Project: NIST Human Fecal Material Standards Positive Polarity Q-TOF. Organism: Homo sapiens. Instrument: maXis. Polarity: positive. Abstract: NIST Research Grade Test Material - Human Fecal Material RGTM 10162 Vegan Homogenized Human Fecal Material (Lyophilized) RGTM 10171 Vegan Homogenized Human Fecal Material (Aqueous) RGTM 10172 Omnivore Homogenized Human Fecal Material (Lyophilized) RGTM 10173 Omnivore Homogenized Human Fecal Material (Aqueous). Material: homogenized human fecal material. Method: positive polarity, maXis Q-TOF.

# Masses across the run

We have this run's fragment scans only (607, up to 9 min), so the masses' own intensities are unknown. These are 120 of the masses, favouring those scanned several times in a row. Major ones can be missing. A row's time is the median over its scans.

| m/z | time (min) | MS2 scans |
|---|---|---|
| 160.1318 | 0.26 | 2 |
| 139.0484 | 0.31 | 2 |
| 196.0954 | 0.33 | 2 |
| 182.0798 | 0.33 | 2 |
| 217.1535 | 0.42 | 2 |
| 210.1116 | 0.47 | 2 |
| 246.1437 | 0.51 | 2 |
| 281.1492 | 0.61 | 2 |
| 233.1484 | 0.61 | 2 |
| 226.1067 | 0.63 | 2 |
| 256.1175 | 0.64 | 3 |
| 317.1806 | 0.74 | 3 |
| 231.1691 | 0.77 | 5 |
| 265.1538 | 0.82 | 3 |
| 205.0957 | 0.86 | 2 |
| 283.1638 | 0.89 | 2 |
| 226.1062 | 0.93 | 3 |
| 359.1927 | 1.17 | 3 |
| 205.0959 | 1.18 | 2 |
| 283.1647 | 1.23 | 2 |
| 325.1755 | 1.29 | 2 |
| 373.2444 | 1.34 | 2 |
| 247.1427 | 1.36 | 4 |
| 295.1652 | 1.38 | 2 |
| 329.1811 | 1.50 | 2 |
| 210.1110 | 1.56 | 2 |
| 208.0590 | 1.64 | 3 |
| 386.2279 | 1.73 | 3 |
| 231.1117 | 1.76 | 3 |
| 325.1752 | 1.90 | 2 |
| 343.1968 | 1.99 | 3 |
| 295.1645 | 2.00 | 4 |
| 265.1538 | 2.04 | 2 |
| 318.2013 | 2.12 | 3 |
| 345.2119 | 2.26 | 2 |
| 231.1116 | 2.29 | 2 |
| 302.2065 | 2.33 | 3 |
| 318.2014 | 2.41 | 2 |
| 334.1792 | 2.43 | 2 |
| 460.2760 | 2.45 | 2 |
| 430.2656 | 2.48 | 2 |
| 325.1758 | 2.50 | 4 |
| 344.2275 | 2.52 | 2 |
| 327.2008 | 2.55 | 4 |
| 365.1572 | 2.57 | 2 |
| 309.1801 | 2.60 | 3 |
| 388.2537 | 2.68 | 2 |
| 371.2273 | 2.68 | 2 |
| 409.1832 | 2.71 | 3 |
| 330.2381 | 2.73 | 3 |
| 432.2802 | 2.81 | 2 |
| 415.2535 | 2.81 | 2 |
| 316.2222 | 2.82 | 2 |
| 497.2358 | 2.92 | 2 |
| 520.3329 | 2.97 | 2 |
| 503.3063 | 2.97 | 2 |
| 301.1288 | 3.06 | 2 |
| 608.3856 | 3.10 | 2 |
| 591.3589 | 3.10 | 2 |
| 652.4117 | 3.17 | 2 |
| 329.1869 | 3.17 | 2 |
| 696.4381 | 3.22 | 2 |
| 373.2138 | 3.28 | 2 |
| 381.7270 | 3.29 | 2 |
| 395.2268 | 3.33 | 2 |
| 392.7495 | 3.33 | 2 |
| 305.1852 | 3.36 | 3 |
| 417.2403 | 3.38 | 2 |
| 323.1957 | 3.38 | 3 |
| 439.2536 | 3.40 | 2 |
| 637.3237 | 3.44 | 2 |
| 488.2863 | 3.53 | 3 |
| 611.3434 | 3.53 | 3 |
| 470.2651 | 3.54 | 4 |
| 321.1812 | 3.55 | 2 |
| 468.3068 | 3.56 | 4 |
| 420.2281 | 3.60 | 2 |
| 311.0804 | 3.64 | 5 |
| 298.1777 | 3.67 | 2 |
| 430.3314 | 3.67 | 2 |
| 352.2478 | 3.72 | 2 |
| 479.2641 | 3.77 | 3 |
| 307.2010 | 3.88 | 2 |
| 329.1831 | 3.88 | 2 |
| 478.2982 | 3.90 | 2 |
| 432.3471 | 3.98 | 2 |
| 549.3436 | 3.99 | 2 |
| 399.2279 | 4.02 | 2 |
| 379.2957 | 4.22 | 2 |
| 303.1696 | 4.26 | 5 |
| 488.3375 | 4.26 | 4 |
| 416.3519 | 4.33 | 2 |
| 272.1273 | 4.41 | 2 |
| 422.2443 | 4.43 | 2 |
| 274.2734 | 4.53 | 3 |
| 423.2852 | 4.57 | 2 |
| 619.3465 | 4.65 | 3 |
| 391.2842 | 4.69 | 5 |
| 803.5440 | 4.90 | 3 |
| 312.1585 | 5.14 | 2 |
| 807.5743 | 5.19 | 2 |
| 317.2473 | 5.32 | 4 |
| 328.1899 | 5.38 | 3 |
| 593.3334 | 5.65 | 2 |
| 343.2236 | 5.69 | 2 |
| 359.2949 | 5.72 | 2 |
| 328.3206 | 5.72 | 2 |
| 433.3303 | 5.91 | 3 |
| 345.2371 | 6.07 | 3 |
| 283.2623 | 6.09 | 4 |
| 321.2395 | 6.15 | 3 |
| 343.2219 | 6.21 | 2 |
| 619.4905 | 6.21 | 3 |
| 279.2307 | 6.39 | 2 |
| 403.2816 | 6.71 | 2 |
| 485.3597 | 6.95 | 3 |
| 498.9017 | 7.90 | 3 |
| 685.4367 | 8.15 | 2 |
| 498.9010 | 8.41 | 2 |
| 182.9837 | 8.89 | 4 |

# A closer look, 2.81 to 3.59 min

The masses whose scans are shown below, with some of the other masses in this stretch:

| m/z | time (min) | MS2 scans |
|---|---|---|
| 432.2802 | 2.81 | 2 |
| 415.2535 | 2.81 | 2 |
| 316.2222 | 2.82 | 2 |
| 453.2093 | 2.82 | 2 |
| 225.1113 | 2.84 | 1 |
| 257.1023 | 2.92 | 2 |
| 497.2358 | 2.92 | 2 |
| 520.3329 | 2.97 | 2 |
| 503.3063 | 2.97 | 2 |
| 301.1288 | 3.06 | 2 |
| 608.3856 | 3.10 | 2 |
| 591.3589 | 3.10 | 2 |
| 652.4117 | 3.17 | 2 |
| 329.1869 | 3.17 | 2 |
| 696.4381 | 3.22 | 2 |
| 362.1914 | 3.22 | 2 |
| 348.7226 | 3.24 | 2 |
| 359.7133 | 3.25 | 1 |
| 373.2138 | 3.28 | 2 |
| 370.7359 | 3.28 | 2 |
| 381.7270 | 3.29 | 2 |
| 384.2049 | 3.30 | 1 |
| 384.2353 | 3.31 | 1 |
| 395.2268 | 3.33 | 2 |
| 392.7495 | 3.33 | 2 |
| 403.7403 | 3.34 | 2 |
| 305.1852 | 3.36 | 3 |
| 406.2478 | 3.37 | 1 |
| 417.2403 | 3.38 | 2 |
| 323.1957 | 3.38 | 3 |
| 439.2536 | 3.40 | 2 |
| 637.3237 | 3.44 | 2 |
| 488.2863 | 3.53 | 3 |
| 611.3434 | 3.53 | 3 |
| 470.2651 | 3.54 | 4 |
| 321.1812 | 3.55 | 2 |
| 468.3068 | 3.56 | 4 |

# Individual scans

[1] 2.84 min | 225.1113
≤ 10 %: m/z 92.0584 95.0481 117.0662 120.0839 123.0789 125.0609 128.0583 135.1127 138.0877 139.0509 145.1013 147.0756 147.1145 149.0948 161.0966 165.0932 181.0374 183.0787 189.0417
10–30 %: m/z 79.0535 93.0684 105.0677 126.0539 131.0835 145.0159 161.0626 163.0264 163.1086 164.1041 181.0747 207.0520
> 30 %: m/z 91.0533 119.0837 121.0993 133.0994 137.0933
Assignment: The ion is C12H17O4+.
Annotated peaks:
  79.0535 C6H7+
  91.0533 C7H7+
  93.0684 C7H9+
  95.0481 C6H7O+
  105.0677 C8H9+
  119.0837 C9H11+
  121.0993 C9H13+
  123.0789 C8H11O+
  131.0835 C10H11+ loss of C2H6O4
  133.0994 C10H13+ loss of C2H4O4
  137.0933 C9H13O+ loss of C3H4O3
  139.0509 C11H7+
  145.1013 C11H13+ loss of CH4O4
  147.1145 C11H15+ loss of CH2O4
  149.0948 C10H13O+ loss of C2H4O3
  163.1086 C11H15O+ loss of CH2O3

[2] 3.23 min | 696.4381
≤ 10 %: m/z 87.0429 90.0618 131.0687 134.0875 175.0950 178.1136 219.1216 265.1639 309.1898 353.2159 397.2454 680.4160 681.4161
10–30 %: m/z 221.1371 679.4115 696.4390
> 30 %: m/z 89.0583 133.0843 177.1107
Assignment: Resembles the [M+NH4]+ spectrum of HO-PEG13-OH (OCCOCCOCCOCCOCCOCCOCCOCCOCCOCCOCCOCCOCCO, m/z 608.3852); the precursor differs by +C4H8O2. Ion C30H66NO16+, neutral C30H62O16. The link is tentative.
Annotated peaks:
  87.0429 C4H7O2+
  89.0583 C4H9O2+
  133.0843 C6H13O3+
  175.0950 C8H15O4+
  177.1107 C8H17O4+
  219.1216 C10H19O5+
  221.1371 C10H21O5+

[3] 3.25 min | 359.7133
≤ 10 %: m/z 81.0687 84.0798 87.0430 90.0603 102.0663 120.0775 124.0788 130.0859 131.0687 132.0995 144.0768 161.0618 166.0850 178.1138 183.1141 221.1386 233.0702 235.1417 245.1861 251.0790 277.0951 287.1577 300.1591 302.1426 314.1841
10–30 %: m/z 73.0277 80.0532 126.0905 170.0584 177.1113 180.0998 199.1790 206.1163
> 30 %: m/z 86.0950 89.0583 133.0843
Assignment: Fragments with one fitting formula: 89.0583 C4H9O2+, 87.0430 C4H7O2+, 86.0950 C5H12N+, 84.0798 C5H10N+, 73.0277 C3H5O2+.

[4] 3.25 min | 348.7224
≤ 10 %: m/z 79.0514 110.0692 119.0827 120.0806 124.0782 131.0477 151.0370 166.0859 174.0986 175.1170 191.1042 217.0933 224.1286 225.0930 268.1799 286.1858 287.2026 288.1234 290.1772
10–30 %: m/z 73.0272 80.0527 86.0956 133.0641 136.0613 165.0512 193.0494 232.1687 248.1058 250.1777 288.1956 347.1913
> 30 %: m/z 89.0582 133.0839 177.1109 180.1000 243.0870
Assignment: Fragments with one fitting formula: 89.0582 C4H9O2+, 86.0956 C5H12N+, 73.0272 C3H5O2+.

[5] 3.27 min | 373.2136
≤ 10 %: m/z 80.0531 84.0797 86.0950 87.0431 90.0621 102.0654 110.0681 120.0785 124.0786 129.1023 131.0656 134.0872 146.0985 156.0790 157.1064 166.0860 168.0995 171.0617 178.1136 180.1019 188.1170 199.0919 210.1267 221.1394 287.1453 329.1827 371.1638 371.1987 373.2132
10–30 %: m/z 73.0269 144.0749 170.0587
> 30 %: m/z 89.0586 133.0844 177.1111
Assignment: Reads as magnesium adduct ion (MgC17H35NO4S+).

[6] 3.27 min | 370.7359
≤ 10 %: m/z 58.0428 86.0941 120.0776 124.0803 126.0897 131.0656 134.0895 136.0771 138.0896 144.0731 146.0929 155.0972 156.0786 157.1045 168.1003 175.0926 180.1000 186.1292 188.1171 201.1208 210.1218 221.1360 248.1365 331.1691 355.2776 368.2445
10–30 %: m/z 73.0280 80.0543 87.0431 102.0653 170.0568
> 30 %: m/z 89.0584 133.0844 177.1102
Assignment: Fragments with one fitting formula: 89.0584 C4H9O2+, 87.0431 C4H7O2+, 73.0280 C3H5O2+.

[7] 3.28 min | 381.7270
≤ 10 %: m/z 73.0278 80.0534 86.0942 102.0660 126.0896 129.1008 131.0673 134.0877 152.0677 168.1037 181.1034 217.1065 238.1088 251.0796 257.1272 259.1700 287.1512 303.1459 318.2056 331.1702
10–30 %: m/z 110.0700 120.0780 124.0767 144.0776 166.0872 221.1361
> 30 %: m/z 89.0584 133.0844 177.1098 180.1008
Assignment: Fragments with one fitting formula: 89.0584 C4H9O2+, 86.0942 C5H12N+, 73.0278 C3H5O2+.

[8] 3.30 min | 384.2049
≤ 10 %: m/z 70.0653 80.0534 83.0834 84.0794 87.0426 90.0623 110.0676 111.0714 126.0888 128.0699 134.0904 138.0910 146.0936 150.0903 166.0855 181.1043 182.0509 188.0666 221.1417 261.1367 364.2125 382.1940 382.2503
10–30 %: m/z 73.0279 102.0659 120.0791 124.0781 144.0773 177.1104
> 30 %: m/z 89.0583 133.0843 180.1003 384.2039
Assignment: Fragments with one fitting formula: 89.0583 C4H9O2+, 87.0426 C4H7O2+, 84.0794 C5H10N+, 73.0279 C3H5O2+.

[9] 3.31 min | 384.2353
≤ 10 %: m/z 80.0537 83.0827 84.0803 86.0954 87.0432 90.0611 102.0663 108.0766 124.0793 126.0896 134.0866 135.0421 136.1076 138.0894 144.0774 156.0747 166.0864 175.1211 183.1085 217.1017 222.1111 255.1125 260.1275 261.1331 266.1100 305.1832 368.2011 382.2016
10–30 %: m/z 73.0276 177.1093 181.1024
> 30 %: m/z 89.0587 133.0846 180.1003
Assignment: Fragments with one fitting formula: 89.0587 C4H9O2+, 87.0432 C4H7O2+, 73.0276 C3H5O2+.

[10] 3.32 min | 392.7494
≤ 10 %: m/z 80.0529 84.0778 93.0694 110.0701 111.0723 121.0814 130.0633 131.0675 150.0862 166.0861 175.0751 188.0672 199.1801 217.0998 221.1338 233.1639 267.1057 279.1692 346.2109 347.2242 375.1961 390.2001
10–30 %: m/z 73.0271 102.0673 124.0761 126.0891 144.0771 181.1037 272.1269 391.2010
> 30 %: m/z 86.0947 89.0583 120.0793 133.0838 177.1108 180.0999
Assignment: Fragments with one fitting formula: 124.0761 C7H10NO+, 93.0694 C7H9+, 89.0583 C4H9O2+, 86.0947 C5H12N+, 73.0271 C3H5O2+.

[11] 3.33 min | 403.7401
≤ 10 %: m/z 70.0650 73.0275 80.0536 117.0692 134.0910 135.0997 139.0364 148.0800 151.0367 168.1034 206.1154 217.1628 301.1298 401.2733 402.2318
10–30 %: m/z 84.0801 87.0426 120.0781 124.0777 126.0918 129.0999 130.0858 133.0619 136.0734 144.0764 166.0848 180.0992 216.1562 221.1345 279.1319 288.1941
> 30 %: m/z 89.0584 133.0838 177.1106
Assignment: Fragments with one fitting formula: 135.0997 C6H15O3+, 117.0692 C9H9+, 89.0584 C4H9O2+, 87.0426 C4H7O2+, 84.0801 C5H10N+, 73.0275 C3H5O2+, 70.0650 C4H8N+.

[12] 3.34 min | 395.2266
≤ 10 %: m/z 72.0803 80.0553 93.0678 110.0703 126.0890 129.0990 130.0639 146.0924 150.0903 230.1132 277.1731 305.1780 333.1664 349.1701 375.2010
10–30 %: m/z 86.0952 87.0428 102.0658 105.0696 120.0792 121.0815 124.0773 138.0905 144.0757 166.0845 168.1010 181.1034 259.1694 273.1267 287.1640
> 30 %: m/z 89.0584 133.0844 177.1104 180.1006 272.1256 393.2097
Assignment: Fragments with one fitting formula: 89.0584 C4H9O2+, 87.0428 C4H7O2+, 86.0952 C5H12N+, 72.0803 C4H10N+.

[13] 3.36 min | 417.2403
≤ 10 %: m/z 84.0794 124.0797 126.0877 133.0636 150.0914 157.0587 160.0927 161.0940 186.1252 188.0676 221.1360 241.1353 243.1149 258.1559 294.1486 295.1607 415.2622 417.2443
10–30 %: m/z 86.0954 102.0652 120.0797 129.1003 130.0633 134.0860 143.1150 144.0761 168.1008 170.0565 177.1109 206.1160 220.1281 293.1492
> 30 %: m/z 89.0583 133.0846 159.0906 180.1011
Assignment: Fragments with one fitting formula: 89.0583 C4H9O2+, 86.0954 C5H12N+, 84.0794 C5H10N+.

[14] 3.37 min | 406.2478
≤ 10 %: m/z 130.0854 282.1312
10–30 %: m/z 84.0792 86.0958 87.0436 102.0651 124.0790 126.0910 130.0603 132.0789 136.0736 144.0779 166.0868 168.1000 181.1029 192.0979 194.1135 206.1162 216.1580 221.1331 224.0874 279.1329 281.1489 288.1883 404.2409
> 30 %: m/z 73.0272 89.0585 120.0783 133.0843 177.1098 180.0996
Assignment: Fragments with one fitting formula: 89.0585 C4H9O2+, 87.0436 C4H7O2+, 86.0958 C5H12N+, 84.0792 C5H10N+, 73.0272 C3H5O2+.

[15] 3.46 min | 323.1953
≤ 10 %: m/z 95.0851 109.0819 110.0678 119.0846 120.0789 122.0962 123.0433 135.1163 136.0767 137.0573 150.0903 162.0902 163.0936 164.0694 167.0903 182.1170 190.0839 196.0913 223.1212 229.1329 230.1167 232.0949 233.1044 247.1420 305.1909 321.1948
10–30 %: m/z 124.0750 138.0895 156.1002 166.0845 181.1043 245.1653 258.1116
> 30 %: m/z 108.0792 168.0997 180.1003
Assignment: Tentative composition C17H27N2O4+.
Annotated peaks:
  95.0851 C7H11+
  108.0792 C7H10N+
  119.0846 C9H11+
  120.0789 C8H10N+
  122.0962 C8H12N+
  123.0433 C7H7O2+
  124.0750 C7H10NO+
  135.1163 C10H15+
  137.0573 C8H9O2+
  138.0895 C8H12NO+
  150.0903 C9H12NO+
  156.1002 C8H14NO2+
  162.0902 C10H12NO+
  164.0694 C9H10NO2+
  166.0845 C9H12NO2+
  168.0997 C9H14NO2+
  180.1003 C10H14NO2+
  190.0839 C11H12NO2+
  223.1212 C15H15N2+
  229.1329 C14H17N2O+
  230.1167 C14H16NO2+
  247.1420 C14H19N2O2+ loss of C3H8O2

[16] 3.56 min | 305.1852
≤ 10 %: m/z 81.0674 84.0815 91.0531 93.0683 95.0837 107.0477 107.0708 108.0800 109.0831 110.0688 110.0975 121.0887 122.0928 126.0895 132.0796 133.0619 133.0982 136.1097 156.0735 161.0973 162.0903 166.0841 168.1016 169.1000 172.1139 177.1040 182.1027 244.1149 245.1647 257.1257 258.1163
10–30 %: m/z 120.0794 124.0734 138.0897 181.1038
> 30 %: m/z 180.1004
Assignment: The ion is C17H25N2O3+.
Annotated peaks:
  95.0837 C7H11+
  107.0477 C7H7O+
  108.0800 C7H10N+
  120.0794 C8H10N+
  124.0734 C7H10NO+
  126.0895 C7H12NO+
  138.0897 C8H12NO+
  162.0903 C10H12NO+
  166.0841 C9H12NO2+
  180.1004 C10H14NO2+
  245.1647 C15H21N2O+ loss of C2H4O2
  257.1257 C15H17N2O2+

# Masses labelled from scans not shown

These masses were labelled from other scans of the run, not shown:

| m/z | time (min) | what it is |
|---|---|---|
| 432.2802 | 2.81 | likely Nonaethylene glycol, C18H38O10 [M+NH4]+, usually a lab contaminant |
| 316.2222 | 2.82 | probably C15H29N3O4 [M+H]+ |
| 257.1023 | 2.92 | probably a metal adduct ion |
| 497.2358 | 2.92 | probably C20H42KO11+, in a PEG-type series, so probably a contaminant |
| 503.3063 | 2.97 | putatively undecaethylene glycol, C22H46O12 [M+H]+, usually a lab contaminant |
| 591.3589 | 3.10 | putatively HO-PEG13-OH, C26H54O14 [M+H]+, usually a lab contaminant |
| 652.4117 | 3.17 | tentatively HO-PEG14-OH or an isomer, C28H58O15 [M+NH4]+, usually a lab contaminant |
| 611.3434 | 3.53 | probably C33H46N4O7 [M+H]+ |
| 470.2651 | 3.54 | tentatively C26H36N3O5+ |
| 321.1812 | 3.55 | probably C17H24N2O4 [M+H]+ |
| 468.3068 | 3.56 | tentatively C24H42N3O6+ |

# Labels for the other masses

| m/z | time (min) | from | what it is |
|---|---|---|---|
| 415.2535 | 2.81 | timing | probably [M+H]+ of the molecule that gives 432.2802 (likely Nonaethylene glycol), usually a lab contaminant |
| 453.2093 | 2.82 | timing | probably [M+K]+ of the molecule that gives 432.2802 (likely Nonaethylene glycol), usually a lab contaminant |
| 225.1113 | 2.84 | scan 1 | C12H17O4+ |
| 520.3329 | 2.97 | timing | probably [M+NH4]+ of the molecule that gives 503.3063 (putatively undecaethylene glycol), usually a lab contaminant |
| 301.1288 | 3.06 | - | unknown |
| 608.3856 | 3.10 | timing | probably [M+NH4]+ of the molecule that gives 591.3589 (putatively HO-PEG13-OH), usually a lab contaminant |
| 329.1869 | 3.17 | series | likely a PEG-type polymer or detergent, in a series with steps of C2H4O |
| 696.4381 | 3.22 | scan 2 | probably C30H62O16 [M+NH4]+, in a PEG-type series, so probably a contaminant |
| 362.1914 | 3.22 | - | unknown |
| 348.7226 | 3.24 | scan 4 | unknown |
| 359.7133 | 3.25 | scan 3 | unknown |
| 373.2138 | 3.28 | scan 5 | probably a magnesium adduct ion, in a PEG-type series, so probably a contaminant |
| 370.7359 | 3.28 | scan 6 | unknown |
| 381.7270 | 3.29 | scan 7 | unknown |
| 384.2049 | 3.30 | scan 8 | unknown |
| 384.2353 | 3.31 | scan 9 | unknown |
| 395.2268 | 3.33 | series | likely a PEG-type polymer or detergent, in a series with steps of C2H4O |
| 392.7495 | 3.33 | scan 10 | unknown |
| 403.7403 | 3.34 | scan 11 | unknown |
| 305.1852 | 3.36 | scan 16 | C17H25N2O3+ |
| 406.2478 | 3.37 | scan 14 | unknown |
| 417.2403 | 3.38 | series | likely a PEG-type polymer or detergent, in a series with steps of C2H4O |
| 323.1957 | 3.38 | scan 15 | tentatively C17H27N2O4+ |
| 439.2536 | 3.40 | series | likely a PEG-type polymer or detergent, in a series with steps of C2H4O |
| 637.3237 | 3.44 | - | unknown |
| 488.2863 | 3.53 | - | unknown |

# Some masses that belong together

- At 2.81 min, 3 masses probably come from one molecule, likely Nonaethylene glycol (C18H38O10), usually a lab contaminant: 432.2802 [M+NH4]+, 415.2535 [M+H]+ and 453.2093 [M+K]+.
- At 2.97 min, 2 masses probably come from one molecule, putatively undecaethylene glycol (C22H46O12), usually a lab contaminant: 503.3063 [M+H]+ and 520.3329 [M+NH4]+.
- At 3.10 min, 2 masses probably come from one molecule, putatively HO-PEG13-OH (C26H54O14), usually a lab contaminant: 591.3589 [M+H]+ and 608.3856 [M+NH4]+.